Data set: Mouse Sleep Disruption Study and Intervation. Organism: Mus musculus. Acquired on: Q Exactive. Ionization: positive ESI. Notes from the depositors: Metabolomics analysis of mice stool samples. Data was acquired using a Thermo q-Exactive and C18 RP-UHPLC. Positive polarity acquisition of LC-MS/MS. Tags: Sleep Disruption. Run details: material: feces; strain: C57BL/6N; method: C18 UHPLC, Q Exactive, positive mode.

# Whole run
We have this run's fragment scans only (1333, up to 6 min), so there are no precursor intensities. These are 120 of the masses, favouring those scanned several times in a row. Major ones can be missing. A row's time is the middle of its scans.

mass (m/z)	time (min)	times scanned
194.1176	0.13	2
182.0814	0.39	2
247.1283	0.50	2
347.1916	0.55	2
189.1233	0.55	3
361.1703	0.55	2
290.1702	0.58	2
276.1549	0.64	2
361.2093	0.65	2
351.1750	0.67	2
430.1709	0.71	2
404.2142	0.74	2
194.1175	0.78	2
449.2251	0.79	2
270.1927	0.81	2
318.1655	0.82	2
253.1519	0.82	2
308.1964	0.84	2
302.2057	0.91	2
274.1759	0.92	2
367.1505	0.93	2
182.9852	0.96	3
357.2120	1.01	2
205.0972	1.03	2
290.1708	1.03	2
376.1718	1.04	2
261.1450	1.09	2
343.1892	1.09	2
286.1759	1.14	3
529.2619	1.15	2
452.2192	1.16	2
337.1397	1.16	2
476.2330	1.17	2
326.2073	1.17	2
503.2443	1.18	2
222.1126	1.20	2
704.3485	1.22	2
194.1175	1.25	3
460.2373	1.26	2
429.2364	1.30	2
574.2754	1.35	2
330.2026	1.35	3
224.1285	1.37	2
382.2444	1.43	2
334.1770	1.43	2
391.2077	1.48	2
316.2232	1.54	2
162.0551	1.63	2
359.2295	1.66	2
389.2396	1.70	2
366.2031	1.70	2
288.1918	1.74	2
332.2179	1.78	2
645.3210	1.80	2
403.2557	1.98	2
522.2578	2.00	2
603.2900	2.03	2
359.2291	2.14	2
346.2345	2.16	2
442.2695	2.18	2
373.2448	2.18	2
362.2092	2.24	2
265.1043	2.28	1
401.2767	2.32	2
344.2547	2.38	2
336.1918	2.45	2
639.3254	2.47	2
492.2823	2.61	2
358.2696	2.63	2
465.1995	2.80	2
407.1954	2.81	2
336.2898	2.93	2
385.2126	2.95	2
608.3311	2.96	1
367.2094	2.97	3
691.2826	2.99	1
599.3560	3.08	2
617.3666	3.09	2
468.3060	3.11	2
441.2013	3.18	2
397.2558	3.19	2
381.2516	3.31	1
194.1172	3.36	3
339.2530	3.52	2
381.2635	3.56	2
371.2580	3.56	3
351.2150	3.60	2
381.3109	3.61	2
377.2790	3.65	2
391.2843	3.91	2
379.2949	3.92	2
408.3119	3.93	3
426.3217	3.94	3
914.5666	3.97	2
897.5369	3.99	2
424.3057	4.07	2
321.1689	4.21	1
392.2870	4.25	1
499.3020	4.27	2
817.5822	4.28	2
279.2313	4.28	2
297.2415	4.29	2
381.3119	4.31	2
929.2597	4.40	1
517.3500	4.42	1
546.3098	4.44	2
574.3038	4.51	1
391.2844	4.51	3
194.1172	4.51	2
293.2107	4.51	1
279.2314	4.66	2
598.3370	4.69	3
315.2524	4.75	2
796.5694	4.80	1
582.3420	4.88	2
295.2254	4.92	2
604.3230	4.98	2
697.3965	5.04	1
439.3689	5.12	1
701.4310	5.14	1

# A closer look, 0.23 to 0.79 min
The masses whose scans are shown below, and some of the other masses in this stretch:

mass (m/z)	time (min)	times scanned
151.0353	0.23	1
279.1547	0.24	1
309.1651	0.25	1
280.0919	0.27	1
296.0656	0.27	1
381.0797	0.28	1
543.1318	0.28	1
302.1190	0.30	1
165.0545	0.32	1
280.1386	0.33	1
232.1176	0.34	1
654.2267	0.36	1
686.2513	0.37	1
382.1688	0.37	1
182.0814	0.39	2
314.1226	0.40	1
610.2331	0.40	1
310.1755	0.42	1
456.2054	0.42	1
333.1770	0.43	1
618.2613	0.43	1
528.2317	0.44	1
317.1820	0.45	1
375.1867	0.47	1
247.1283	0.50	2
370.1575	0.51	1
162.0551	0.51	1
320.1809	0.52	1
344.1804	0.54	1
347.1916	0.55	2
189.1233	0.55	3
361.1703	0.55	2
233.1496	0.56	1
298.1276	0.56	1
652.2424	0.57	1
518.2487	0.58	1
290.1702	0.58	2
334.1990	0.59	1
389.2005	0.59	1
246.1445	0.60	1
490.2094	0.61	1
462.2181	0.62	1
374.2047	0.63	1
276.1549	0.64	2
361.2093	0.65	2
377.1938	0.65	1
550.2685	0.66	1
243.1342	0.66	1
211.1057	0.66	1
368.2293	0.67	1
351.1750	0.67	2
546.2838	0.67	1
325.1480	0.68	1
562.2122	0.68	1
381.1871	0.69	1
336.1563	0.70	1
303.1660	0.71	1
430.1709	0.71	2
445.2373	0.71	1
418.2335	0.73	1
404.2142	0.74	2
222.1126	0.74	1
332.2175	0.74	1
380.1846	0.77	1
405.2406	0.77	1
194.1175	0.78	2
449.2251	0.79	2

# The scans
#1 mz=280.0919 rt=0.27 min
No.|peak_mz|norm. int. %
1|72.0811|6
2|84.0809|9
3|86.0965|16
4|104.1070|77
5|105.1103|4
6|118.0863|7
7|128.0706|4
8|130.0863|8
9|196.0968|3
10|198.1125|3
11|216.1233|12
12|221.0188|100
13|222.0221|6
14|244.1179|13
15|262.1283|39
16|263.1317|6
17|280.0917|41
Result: Likely Glycero-3-phosphocholine, C[N+](C)(C)CCOP(=O)([O-])OCC(O)CO (C8H20NO6P, [M+Na]+). Estimated probability 0.81.
Possible structures for C8H20NO6P [M+Na]+ (probability):
Glycero-3-phosphocholine, C[N+](C)(C)CCOP(=O)([O-])OCC(O)CO: 0.81
something else: 0.19
Peak assignments:
72.0811 = C4H10N+
84.0809 = C5H10N+
86.0965 = C5H12N+ loss of C3H8NaO6P
104.1070 = C5H14NO+ choline
118.0863 = C5H12NO2+ loss of C3H8NaO4P
130.0863 = C6H12NO2+
221.0188 = C5H11NaO6P+ loss of C3H9N
280.0917 = C8H20NNaO6P+ (precursor)

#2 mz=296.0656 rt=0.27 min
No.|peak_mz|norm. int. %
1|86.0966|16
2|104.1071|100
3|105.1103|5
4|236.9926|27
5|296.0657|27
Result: Comes out with scan 1, and together they fit one molecule, C8H20NO6P, as [M+Na]+ there and [M+K]+ here. [M+K]+ of C8H20NO6P: Glycero-3-phosphocholine, C[N+](C)(C)CCOP(=O)([O-])OCC(O)CO. Estimated probability 0.95.
Possible structures for C8H20NO6P [M+K]+ (probability):
Glycero-3-phosphocholine, C[N+](C)(C)CCOP(=O)([O-])OCC(O)CO: 0.95
something else: 0.05
Peak assignments:
86.0966 = C5H12N+
104.1071 = C5H14NO+ choline
236.9926 = C5H11KO6P+ loss of C3H9N
296.0657 = C8H20KNO6P+ (precursor)

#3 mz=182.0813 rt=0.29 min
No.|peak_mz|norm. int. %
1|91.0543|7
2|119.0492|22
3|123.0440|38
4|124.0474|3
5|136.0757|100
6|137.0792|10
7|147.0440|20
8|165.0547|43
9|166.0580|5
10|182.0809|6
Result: Putatively Tyrosine (C9H11NO3, [M+H]+): NC(Cc1ccc(O)cc1)C(=O)O.
Peak assignments:
91.0543 = C7H7+ loss of C2H5NO3
119.0492 = C8H7O+ loss of CH5NO2
123.0440 = C7H7O2+ loss of C2H5NO
136.0757 = C8H10NO+ loss of CH2O2
147.0440 = C9H7O2+ loss of H2O + NH3
165.0547 = C9H9O3+ loss of NH3
182.0809 = C9H12NO3+ (precursor)

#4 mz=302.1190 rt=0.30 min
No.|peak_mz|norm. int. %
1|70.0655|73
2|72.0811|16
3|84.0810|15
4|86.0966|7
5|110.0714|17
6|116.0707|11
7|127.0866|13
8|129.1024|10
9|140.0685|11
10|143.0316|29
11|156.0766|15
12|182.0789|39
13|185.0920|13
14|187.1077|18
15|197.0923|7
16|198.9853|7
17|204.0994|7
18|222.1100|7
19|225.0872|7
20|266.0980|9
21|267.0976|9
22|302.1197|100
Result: Ion C11H21NNaO7+, likely [M+Na]+ of C11H21NO7; structure open. Estimated probability 0.93.
Peak assignments:
70.0655 = C4H8N+
72.0811 = C4H10N+
84.0810 = C5H10N+
86.0966 = C5H12N+
116.0707 = C5H10NO2+ loss of C6H11NaO5
140.0685 = C5H11NNaO2+ loss of C6H10O5
143.0316 = C4H8NaO4+ loss of C7H13NO3
182.0789 = C7H13NNaO3+ loss of C4H8O4
222.1100 = C10H17NNaO3+ loss of CH4O4
302.1197 = C11H21NNaO7+ (precursor)

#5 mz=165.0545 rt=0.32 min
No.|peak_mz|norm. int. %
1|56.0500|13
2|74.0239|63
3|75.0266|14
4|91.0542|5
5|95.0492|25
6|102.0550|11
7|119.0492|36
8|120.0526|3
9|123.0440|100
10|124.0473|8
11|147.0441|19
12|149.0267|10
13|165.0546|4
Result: Elutes with scan 3, and the two masses fit one molecule, C9H11NO3, as [M+H]+ there and [M+H-NH3]+ here. So this ion is probably C9H9O3+.
Peak assignments:
91.0542 = C7H7+ loss of C2H2O3
95.0492 = C6H7O+ loss of C3H2O2
119.0492 = C8H7O+ loss of CH2O2
123.0440 = C7H7O2+ loss of C2H2O
147.0441 = C9H7O2+ loss of H2O
165.0546 = C9H9O3+ (precursor)

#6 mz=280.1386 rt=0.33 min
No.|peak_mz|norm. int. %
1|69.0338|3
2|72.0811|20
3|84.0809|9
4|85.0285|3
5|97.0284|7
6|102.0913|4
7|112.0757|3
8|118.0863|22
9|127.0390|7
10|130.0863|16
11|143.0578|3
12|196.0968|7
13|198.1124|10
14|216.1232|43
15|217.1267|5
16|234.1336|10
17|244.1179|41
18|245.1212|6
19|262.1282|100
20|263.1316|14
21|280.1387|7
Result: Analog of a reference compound (CC(C)CC(NC(C=O)C(O)C(O)C(O)CO)C(=O)O); mass difference -14.0157, -CH2. Ion C11H22NO7+, neutral C11H21NO7. Treat the relationship as a lead only.
Peak assignments:
72.0811 = C4H10N+
85.0285 = C4H5O2+ loss of C7H17NO5
97.0284 = C5H5O2+
118.0863 = C5H12NO2+ loss of C6H10O5
127.0390 = C6H7O3+
196.0968 = C10H14NO3+
198.1124 = C10H16NO3+
216.1232 = C10H18NO4+ loss of CH2O2 + H2O
234.1336 = C10H20NO5+ loss of CH2O2
244.1179 = C11H18NO5+ loss of 2 H2O
262.1282 = C11H20NO6+ loss of H2O
280.1387 = C11H22NO7+ (precursor)

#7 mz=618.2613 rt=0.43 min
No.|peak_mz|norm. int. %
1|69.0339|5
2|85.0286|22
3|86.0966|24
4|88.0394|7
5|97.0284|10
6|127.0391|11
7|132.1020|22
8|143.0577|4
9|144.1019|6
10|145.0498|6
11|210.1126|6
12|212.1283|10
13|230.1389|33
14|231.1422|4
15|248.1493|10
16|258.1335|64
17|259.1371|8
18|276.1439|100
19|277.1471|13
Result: The ion is C24H44NO17+. Estimated probability 0.99.
Peak assignments:
69.0339 = C4H5O+
85.0286 = C4H5O2+
86.0966 = C5H12N+
88.0394 = C3H6NO2+
97.0284 = C5H5O2+
127.0391 = C6H7O3+
132.1020 = C6H14NO2+
144.1019 = C7H14NO2+
145.0498 = C6H9O4+
210.1126 = C11H16NO3+
212.1283 = C11H18NO3+
230.1389 = C11H20NO4+
248.1493 = C11H22NO5+
258.1335 = C12H20NO5+
276.1439 = C12H22NO6+

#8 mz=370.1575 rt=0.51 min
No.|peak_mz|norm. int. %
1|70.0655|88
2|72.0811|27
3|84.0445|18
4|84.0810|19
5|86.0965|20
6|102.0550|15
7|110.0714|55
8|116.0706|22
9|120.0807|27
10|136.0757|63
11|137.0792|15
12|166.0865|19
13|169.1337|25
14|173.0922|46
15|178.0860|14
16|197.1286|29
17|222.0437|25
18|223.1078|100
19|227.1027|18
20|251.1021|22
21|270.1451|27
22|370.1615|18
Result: Ion C14H25N3NaO7+, likely [M+Na]+ of C14H25N3O7; structure open. Another ion of the same compound would help confirm this. Estimated probability 0.80.
Peak assignments:
70.0655 = C4H8N+
72.0811 = C4H10N+
84.0445 = C4H6NO+
84.0810 = C5H10N+
86.0965 = C5H12N+
102.0550 = C4H8NO2+
110.0714 = C5H8N3+
116.0706 = C5H10NO2+
136.0757 = C8H10NO+
166.0865 = C9H12NO2+
169.1337 = C9H17N2O+
173.0922 = C7H13N2O3+ loss of C7H12NNaO4
178.0860 = C10H12NO2+
197.1286 = C10H17N2O2+ loss of C4H8NNaO5
223.1078 = C11H15N2O3+
227.1027 = C10H15N2O4+ loss of C4H10NNaO3
251.1021 = C12H15N2O4+
270.1451 = C12H20N3O4+ loss of C2H5NaO3
370.1615 = C14H25N3NaO7+ (precursor)

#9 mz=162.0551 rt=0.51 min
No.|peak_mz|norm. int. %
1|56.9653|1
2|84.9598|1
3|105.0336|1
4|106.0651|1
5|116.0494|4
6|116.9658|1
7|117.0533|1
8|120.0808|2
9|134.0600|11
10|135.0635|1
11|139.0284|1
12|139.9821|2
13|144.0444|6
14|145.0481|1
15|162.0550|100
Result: Ion C9H8NO2+, likely [M+H]+ of C9H7NO2; structure open. Estimated probability 0.95.
Possible structures for C9H7NO2 [M+H]+ (probability):
3-hydroxy-1H-quinolin-2-one, O=c1[nH]c2ccccc2cc1O: 0.21
quinoline-2,6-diol, Oc1ccc2nc(O)ccc2c1: 0.04
2,8-Quinolinediol, O=c1ccc2cccc(O)c2[nH]1: 0.03
something else: 0.72
Peak assignments:
105.0336 = C7H5O+ loss of C2H3NO
106.0651 = C7H8N+ loss of C2O2
116.0494 = C8H6N+ loss of CH2O2
134.0600 = C8H8NO+ loss of CO
144.0444 = C9H6NO+ loss of H2O
162.0550 = C9H8NO2+ (precursor)

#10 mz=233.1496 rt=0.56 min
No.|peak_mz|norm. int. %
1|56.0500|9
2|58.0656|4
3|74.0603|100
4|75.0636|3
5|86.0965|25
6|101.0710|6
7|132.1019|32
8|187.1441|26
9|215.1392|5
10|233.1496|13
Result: Ion C10H21N2O4+, likely [M+H]+ of C10H20N2O4; structure open. Estimated probability 0.99. Class: Carboxylic acids and derivatives.
Peak assignments:
56.0500 = C3H6N+ loss of C7H15NO4
74.0603 = C3H8NO+ loss of C7H13NO3
86.0965 = C5H12N+ loss of C5H9NO4
101.0710 = C4H9N2O+ loss of C6H12O3
132.1019 = C6H14NO2+ loss of C4H7NO2
187.1441 = C9H19N2O2+ loss of CH2O2
215.1392 = C10H19N2O3+ loss of H2O
233.1496 = C10H21N2O4+ (precursor)

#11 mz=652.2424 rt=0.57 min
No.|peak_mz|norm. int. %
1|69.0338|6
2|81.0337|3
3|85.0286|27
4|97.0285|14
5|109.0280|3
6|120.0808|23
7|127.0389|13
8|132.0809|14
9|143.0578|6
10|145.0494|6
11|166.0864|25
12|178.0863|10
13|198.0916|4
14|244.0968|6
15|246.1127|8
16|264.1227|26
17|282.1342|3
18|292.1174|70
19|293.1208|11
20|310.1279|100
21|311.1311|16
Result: The ion is C27H42NO17+. Estimated probability 1.00.
Peak assignments:
69.0338 = C4H5O+
85.0286 = C4H5O2+
97.0285 = C5H5O2+
127.0389 = C6H7O3+
132.0809 = C9H10N+
145.0494 = C6H9O4+
166.0864 = C9H12NO2+
178.0863 = C10H12NO2+
244.0968 = C14H14NO3+
246.1127 = C14H16NO3+
264.1227 = C14H18NO4+
292.1174 = C15H18NO5+
310.1279 = C15H20NO6+

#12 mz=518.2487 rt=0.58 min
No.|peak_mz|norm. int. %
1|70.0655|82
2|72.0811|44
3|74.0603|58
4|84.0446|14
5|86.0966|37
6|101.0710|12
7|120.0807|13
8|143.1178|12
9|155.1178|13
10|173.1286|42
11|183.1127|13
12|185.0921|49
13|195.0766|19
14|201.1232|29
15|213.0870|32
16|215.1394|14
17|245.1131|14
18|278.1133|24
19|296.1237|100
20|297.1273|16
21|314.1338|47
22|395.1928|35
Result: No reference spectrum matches. No confident formula. By mass alone: 101.0710 C4H9N2O+, 86.0966 C5H12N+, 84.0446 C4H6NO+, 74.0603 C3H8NO+, 72.0811 C4H10N+, 70.0655 C4H8N+.

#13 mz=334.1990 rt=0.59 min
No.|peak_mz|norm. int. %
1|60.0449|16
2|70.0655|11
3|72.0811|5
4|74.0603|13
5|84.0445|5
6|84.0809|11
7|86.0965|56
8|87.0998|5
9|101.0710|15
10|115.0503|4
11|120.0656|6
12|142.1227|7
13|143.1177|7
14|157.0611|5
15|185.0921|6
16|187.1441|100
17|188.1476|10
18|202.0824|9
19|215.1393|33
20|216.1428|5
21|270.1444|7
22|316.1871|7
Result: [M+H]+ of C14H27N3O6; a weak lead is Leu-Thr-Thr, CC(C)CC(N)C(=O)NC(C(=O)NC(C(=O)O)C(C)O)C(C)O or something close to it. Estimated probability 0.51.
Possible structures for C14H27N3O6 [M+H]+ (probability):
Leu-Thr-Thr, CC(C)CC(N)C(=O)NC(C(=O)NC(C(=O)O)C(C)O)C(C)O: 0.28
Ile-Thr-Thr, CCC(C)C(N)C(=O)NC(C(=O)NC(C(=O)O)C(C)O)C(C)O: 0.08
something else: 0.64
Peak assignments:
60.0449 = C2H6NO+
70.0655 = C4H8N+
72.0811 = C4H10N+
74.0603 = C3H8NO+
84.0445 = C4H6NO+
84.0809 = C5H10N+
86.0965 = C5H12N+
101.0710 = C4H9N2O+
142.1227 = C8H16NO+ loss of C6H12N2O5
143.1177 = C7H15N2O+ loss of C7H13NO5
157.0611 = C6H9N2O3+ loss of C8H19NO3
185.0921 = C8H13N2O3+ loss of C6H15NO3
187.1441 = C9H19N2O2+ loss of C5H9NO4
202.0824 = C7H12N3O4+ loss of C7H16O2
215.1393 = C10H19N2O3+ loss of C4H9NO3
270.1444 = C12H20N3O4+
316.1871 = C14H26N3O5+ loss of H2O

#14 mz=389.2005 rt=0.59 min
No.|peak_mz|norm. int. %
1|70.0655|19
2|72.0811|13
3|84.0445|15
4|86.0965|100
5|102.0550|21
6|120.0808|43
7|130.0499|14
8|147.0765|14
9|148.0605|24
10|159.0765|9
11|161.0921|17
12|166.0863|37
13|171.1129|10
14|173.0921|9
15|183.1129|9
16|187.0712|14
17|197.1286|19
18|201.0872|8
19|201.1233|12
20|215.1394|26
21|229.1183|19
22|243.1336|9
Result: [M+H]+ of C16H28N4O7; a weak lead is Leu-Glu-Gln, CC(C)CC(N)C(=O)NC(CCC(=O)O)C(=O)NC(CCC(N)=O)C(=O)O or something close to it. Estimated probability 0.50.
Peak assignments:
70.0655 = C4H8N+
72.0811 = C4H10N+
84.0445 = C4H6NO+
86.0965 = C5H12N+
102.0550 = C4H8NO2+
130.0499 = C5H8NO3+
147.0765 = C5H11N2O3+
148.0605 = C5H10NO4+
159.0765 = C6H11N2O3+
161.0921 = C6H13N2O3+
166.0863 = C9H12NO2+
171.1129 = C8H15N2O2+
173.0921 = C7H13N2O3+
183.1129 = C9H15N2O2+
187.0712 = C7H11N2O4+
197.1286 = C10H17N2O2+ loss of C6H12N2O5
201.0872 = C8H13N2O4+ loss of C8H16N2O3
201.1233 = C9H17N2O3+ loss of C7H12N2O4
215.1394 = C10H19N2O3+ loss of C6H10N2O4
229.1183 = C10H17N2O4+ loss of C6H12N2O3
243.1336 = C11H19N2O4+ loss of C5H10N2O3

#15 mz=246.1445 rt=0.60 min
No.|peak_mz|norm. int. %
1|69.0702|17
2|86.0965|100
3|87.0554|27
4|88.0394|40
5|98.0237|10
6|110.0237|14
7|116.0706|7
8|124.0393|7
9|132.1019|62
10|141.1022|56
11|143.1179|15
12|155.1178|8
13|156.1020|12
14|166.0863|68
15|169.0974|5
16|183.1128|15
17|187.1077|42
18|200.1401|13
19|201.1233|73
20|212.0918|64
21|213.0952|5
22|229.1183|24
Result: Ion C10H20N3O4+, likely [M+H]+ of C10H19N3O4; structure open. Estimated probability 1.00. Class: Carboxylic acids and derivatives.
Possible structures for C10H19N3O4 [M+H]+ (probability):
Asn-Leu, CC(C)CC(NC(=O)C(N)CC(N)=O)C(=O)O: 0.12
Asparaginyl-Isoleucine, CCC(C)C(NC(=O)C(N)CC(N)=O)C(=O)O: 0.04
something else: 0.84
Peak assignments:
69.0702 = C5H9+ loss of C5H11N3O4
86.0965 = C5H12N+ loss of C5H8N2O4
87.0554 = C3H7N2O+ loss of C7H13NO3
88.0394 = C3H6NO2+ loss of C7H14N2O2
98.0237 = C4H4NO2+ loss of C6H16N2O2
110.0237 = C5H4NO2+
116.0706 = C5H10NO2+ loss of C5H10N2O2
124.0393 = C6H6NO2+
132.1019 = C6H14NO2+ loss of C4H6N2O2
141.1022 = C7H13N2O+ loss of C3H7NO3
143.1179 = C7H15N2O+ loss of C3H5NO3
155.1178 = C8H15N2O+ loss of C2H5NO3
156.1020 = C8H14NO2+ loss of C2H6N2O2
166.0863 = C9H12NO2+
169.0974 = C8H13N2O2+ loss of C2H7NO2
183.1128 = C9H15N2O2+ loss of CH5NO2
187.1077 = C8H15N2O3+ loss of C2H5NO
200.1401 = C9H18N3O2+ loss of CH2O2
201.1233 = C9H17N2O3+ loss of CH3NO
229.1183 = C10H17N2O4+ loss of NH3

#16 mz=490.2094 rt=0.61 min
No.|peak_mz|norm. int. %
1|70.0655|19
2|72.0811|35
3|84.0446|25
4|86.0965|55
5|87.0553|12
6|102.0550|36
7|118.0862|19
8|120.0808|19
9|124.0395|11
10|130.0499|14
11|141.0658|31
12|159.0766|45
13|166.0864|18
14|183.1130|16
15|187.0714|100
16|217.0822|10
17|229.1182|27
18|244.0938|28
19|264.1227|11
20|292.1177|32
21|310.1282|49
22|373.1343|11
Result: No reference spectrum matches. No confident formula. By mass alone: 159.0766 C6H11N2O3+, 141.0658 C6H9N2O2+, 130.0499 C5H8NO3+, 124.0395 C6H6NO2+, 118.0862 C5H12NO2+, 102.0550 C4H8NO2+, 87.0553 C3H7N2O+, 86.0965 C5H12N+, 84.0446 C4H6NO+, 72.0811 C4H10N+, 70.0655 C4H8N+.

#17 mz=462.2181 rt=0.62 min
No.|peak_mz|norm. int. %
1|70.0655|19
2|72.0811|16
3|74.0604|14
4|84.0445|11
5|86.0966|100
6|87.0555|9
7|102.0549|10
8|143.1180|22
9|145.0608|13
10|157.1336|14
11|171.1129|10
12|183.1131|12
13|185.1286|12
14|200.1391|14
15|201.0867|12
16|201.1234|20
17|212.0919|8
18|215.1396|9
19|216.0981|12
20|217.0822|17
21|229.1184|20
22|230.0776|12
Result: Tentative composition C18H32N5O9+. A better scan would help confirm this. Estimated probability 0.68.
Peak assignments:
70.0655 = C4H8N+
72.0811 = C4H10N+
74.0604 = C3H8NO+
84.0445 = C4H6NO+
86.0966 = C5H12N+
87.0555 = C3H7N2O+
102.0549 = C4H8NO2+
143.1180 = C7H15N2O+
145.0608 = C5H9N2O3+
157.1336 = C8H17N2O+
171.1129 = C8H15N2O2+
183.1131 = C9H15N2O2+
185.1286 = C9H17N2O2+
200.1391 = C9H18N3O2+
201.0867 = C8H13N2O4+
201.1234 = C9H17N2O3+
215.1396 = C10H19N2O3+
216.0981 = C8H14N3O4+
217.0822 = C8H13N2O5+
229.1184 = C10H17N2O4+
230.0776 = C8H12N3O5+

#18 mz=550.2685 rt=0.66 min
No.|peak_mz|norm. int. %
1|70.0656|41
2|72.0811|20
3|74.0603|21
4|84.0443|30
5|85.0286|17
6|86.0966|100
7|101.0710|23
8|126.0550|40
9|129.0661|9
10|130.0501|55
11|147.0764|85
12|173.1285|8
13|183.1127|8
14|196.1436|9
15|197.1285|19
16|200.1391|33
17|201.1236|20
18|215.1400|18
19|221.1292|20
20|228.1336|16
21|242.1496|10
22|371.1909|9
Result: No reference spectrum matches. No confident formula. By mass alone: 147.0764 C5H11N2O3+, 130.0501 C5H8NO3+, 101.0710 C4H9N2O+, 86.0966 C5H12N+, 85.0286 C4H5O2+, 84.0443 C4H6NO+, 74.0603 C3H8NO+, 72.0811 C4H10N+, 70.0656 C4H8N+.

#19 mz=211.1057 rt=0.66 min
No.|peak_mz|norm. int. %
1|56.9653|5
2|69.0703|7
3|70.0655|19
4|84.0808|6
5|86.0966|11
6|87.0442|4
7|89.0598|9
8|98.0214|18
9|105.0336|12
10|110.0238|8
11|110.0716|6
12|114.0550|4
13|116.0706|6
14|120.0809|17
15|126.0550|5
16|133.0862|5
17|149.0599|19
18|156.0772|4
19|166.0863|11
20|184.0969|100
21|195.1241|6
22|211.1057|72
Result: Tentative composition C8H16N2NaO3+. A better scan would help confirm this.

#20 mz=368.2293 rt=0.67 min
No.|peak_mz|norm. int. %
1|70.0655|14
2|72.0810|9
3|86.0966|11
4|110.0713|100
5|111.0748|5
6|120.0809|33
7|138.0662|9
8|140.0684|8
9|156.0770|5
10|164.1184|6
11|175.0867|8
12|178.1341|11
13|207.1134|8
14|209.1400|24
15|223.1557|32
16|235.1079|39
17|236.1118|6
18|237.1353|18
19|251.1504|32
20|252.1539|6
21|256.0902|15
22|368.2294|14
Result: [M+H]+ of C17H29N5O4; a weak lead is CC(C)CC(N)C(=O)NC(Cc1cnc[nH]1)C(=O)NC(C(=O)O)C(C)C or something close to it. Estimated probability 0.51.
Peak assignments:
70.0655 = C4H8N+
72.0810 = C4H10N+
86.0966 = C5H12N+
110.0713 = C5H8N3+
138.0662 = C6H8N3O+
156.0770 = C6H10N3O2+
164.1184 = C9H14N3+
175.0867 = C10H11N2O+ loss of C7H19N3O3
178.1341 = C10H16N3+ loss of C7H14N2O4
207.1134 = C11H15N2O2+ loss of C6H15N3O2
209.1400 = C10H17N4O+ loss of C7H13NO3
223.1557 = C11H19N4O+ loss of C6H11NO3
235.1079 = C12H15N2O3+ loss of C5H15N3O
237.1353 = C11H17N4O2+ loss of C6H13NO2
251.1504 = C12H19N4O2+ loss of C5H11NO2
368.2294 = C17H30N5O4+ (precursor)

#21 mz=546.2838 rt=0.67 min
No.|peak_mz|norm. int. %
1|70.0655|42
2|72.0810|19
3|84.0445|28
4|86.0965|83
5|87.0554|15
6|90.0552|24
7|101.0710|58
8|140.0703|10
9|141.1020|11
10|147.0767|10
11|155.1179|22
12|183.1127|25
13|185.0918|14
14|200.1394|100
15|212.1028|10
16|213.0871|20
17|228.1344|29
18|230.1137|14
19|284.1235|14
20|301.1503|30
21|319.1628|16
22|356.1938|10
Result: Ion C22H40N7O9+, likely [M+H]+ of C22H39N7O9; structure open. Estimated probability 0.90.
Peak assignments:
70.0655 = C4H8N+
72.0810 = C4H10N+
84.0445 = C4H6NO+
86.0965 = C5H12N+
87.0554 = C3H7N2O+
90.0552 = C3H8NO2+
101.0710 = C4H9N2O+
140.0703 = C7H10NO2+
141.1020 = C7H13N2O+
147.0767 = C5H11N2O3+
155.1179 = C8H15N2O+
183.1127 = C9H15N2O2+
185.0918 = C8H13N2O3+
200.1394 = C9H18N3O2+
212.1028 = C9H14N3O3+
213.0871 = C9H13N2O4+
228.1344 = C10H18N3O3+
284.1235 = C12H18N3O5+
356.1938 = C15H26N5O5+ loss of C7H14N2O4

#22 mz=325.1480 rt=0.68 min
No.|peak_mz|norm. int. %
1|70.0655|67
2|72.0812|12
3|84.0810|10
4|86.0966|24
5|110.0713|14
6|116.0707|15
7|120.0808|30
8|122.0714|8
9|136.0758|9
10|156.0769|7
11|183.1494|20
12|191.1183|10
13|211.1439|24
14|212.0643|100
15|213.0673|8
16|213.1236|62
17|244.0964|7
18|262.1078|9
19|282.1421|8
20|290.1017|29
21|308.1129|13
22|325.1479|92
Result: Tentative composition C12H22N4NaO5+. Estimated probability 0.50.
Peak assignments:
70.0655 = C4H8N+
72.0812 = C4H10N+
84.0810 = C5H10N+
86.0966 = C5H12N+
110.0713 = C5H8N3+
116.0707 = C5H10NO2+
122.0714 = C6H8N3+
136.0758 = C8H10NO+ loss of C4H12N3NaO4
156.0769 = C6H10N3O2+ loss of C6H12NNaO3
183.1494 = C10H19N2O+ loss of C2H3N2NaO4
191.1183 = C11H15N2O+
211.1439 = C11H19N2O2+ loss of CH3N2NaO3
212.0643 = C6H11N3NaO4+ loss of C6H11NO
213.1236 = C10H17N2O3+ loss of C2H5N2NaO2
282.1421 = C11H21N3NaO4+ loss of HNCO
325.1479 = C12H22N4NaO5+ (precursor)

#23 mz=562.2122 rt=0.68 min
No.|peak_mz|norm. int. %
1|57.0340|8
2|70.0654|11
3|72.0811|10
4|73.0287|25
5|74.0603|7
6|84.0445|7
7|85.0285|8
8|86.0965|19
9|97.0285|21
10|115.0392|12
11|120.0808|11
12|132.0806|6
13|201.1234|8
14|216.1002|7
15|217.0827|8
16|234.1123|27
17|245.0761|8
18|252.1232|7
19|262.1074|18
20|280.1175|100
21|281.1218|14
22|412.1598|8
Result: Tentative composition C24H36NO14+. Estimated probability 0.74.
Peak assignments:
57.0340 = C3H5O+
70.0654 = C4H8N+
72.0811 = C4H10N+
73.0287 = C3H5O2+
74.0603 = C3H8NO+
84.0445 = C4H6NO+
85.0285 = C4H5O2+
86.0965 = C5H12N+
97.0285 = C5H5O2+
115.0392 = C5H7O3+
132.0806 = C9H10N+
234.1123 = C13H16NO3+
252.1232 = C13H18NO4+
262.1074 = C14H16NO4+
280.1175 = C14H18NO5+
412.1598 = C19H26NO9+ loss of C5H10O5

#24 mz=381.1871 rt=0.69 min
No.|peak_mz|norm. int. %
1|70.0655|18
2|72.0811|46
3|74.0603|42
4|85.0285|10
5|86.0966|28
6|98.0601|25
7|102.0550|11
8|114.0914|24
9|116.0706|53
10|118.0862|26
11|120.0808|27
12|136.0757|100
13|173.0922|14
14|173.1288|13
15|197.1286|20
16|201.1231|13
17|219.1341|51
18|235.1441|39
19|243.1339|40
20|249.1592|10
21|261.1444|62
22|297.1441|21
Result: Ion C15H29N2O9+, likely [M+H]+ of C15H28N2O9; structure open. Estimated probability 0.83.
Peak assignments:
70.0655 = C4H8N+
72.0811 = C4H10N+
74.0603 = C3H8NO+
85.0285 = C4H5O2+
86.0966 = C5H12N+
98.0601 = C5H8NO+
102.0550 = C4H8NO2+
114.0914 = C6H12NO+
116.0706 = C5H10NO2+
118.0862 = C5H12NO2+
136.0757 = C8H10NO+
173.0922 = C7H13N2O3+
173.1288 = C8H17N2O2+
197.1286 = C10H17N2O2+ loss of C5H12O7
201.1231 = C9H17N2O3+ loss of C6H12O6
219.1341 = C9H19N2O4+ loss of C6H10O5
235.1441 = C13H19N2O2+
243.1339 = C11H19N2O4+ loss of C4H10O5
249.1592 = C14H21N2O2+
261.1444 = C11H21N2O5+ loss of C4H8O4
297.1441 = C14H21N2O5+

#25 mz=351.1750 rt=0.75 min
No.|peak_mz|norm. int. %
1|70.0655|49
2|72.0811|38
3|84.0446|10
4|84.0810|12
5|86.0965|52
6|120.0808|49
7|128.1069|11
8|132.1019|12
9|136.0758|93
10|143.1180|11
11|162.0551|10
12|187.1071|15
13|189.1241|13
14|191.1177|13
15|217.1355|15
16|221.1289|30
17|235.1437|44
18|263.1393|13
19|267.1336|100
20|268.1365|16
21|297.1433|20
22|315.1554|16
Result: Ion C14H27N2O8+, likely [M+H]+ of C14H26N2O8; structure open. Estimated probability 0.71.
Peak assignments:
70.0655 = C4H8N+
72.0811 = C4H10N+
84.0446 = C4H6NO+
84.0810 = C5H10N+
86.0965 = C5H12N+
128.1069 = C7H14NO+
132.1019 = C6H14NO2+
136.0758 = C8H10NO+
143.1180 = C7H15N2O+
162.0551 = C9H8NO2+
187.1071 = C8H15N2O3+ loss of C6H12O5
189.1241 = C8H17N2O3+ loss of C6H10O5
191.1177 = C11H15N2O+
221.1289 = C12H17N2O2+
235.1437 = C13H19N2O2+
267.1336 = C13H19N2O4+
297.1433 = C14H21N2O5+ loss of 3 H2O
315.1554 = C14H23N2O6+ loss of 2 H2O

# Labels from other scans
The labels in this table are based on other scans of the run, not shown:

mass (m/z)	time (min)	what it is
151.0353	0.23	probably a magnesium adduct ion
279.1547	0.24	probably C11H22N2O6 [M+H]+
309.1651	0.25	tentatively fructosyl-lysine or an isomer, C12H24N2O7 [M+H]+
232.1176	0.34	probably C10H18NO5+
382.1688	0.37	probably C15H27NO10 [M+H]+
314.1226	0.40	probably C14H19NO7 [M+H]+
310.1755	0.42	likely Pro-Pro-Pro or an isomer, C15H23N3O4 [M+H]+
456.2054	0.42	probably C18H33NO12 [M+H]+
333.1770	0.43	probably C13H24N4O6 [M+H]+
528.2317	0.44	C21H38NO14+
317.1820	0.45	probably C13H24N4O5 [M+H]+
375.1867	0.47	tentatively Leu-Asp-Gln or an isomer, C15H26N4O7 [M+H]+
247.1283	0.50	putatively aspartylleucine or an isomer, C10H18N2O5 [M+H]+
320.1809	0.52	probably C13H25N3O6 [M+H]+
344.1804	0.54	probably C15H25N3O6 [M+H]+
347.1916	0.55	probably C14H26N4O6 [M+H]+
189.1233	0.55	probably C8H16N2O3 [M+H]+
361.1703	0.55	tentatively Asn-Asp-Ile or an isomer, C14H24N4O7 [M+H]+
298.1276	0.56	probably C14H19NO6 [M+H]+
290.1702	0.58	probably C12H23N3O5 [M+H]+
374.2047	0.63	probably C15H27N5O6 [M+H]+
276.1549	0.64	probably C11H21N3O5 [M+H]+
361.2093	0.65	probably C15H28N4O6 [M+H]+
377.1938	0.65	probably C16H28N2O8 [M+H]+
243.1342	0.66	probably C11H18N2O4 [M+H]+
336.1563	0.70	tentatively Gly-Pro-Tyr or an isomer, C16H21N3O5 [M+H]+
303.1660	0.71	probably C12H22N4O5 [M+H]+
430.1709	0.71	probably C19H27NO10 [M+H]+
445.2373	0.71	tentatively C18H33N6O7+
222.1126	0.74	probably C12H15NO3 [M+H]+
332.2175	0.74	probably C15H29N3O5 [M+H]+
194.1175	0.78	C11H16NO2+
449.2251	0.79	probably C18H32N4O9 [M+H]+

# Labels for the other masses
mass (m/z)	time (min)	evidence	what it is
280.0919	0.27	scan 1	likely Glycero-3-phosphocholine, C8H20NO6P [M+Na]+
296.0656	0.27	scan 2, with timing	probably [M+K]+ of the molecule that gives 280.0919 (likely Glycero-3-phosphocholine)
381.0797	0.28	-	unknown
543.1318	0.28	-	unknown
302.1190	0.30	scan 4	probably C11H21NO7 [M+Na]+
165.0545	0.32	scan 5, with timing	probably [M+H-NH3]+ of the molecule that gives 182.0814 (putatively Tyrosine)
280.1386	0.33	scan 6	C11H22NO7+
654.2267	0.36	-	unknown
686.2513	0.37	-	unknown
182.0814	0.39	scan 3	putatively Tyrosine, C9H11NO3 [M+H]+
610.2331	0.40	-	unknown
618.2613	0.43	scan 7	C24H44NO17+
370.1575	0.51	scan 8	probably C14H25N3O7 [M+Na]+
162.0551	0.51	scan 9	probably C9H7NO2 [M+H]+
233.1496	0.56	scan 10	probably C10H20N2O4 [M+H]+
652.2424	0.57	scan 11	C27H42NO17+
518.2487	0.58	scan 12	unknown
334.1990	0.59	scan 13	tentatively Leu-Thr-Thr or an isomer, C14H27N3O6 [M+H]+
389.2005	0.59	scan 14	tentatively Leu-Glu-Gln or an isomer, C16H28N4O7 [M+H]+
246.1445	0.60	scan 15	probably C10H19N3O4 [M+H]+
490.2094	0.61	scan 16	unknown
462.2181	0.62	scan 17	tentatively C18H32N5O9+
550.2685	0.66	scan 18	unknown
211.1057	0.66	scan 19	tentatively C8H16N2NaO3+
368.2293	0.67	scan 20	tentatively CC(C)CC(N)C(=O)NC(Cc1cnc[nH]1)C(=O)NC(C(=O)O)C(C)C or an isomer, C17H29N5O4 [M+H]+
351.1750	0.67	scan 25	probably C14H26N2O8 [M+H]+
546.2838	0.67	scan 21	probably C22H39N7O9 [M+H]+
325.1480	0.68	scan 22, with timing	probably [M+Na]+ of the molecule that gives 303.1660 (C12H22N4O5)
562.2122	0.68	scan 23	tentatively C24H36NO14+
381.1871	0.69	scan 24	probably C15H28N2O9 [M+H]+
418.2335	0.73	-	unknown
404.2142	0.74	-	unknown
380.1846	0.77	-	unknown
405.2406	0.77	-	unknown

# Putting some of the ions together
- At 0.27 min, 2 masses probably come from one molecule, likely Glycero-3-phosphocholine (C8H20NO6P): 280.0919 [M+Na]+ and 296.0656 [M+K]+.
- At 0.39 min, 2 masses probably come from one molecule, putatively Tyrosine (C9H11NO3): 182.0814 [M+H]+ and 165.0545 [M+H-NH3]+.
- At 0.71 min, 2 masses probably come from one molecule, C12H22N4O5: 303.1660 [M+H]+ and 325.1480 [M+Na]+.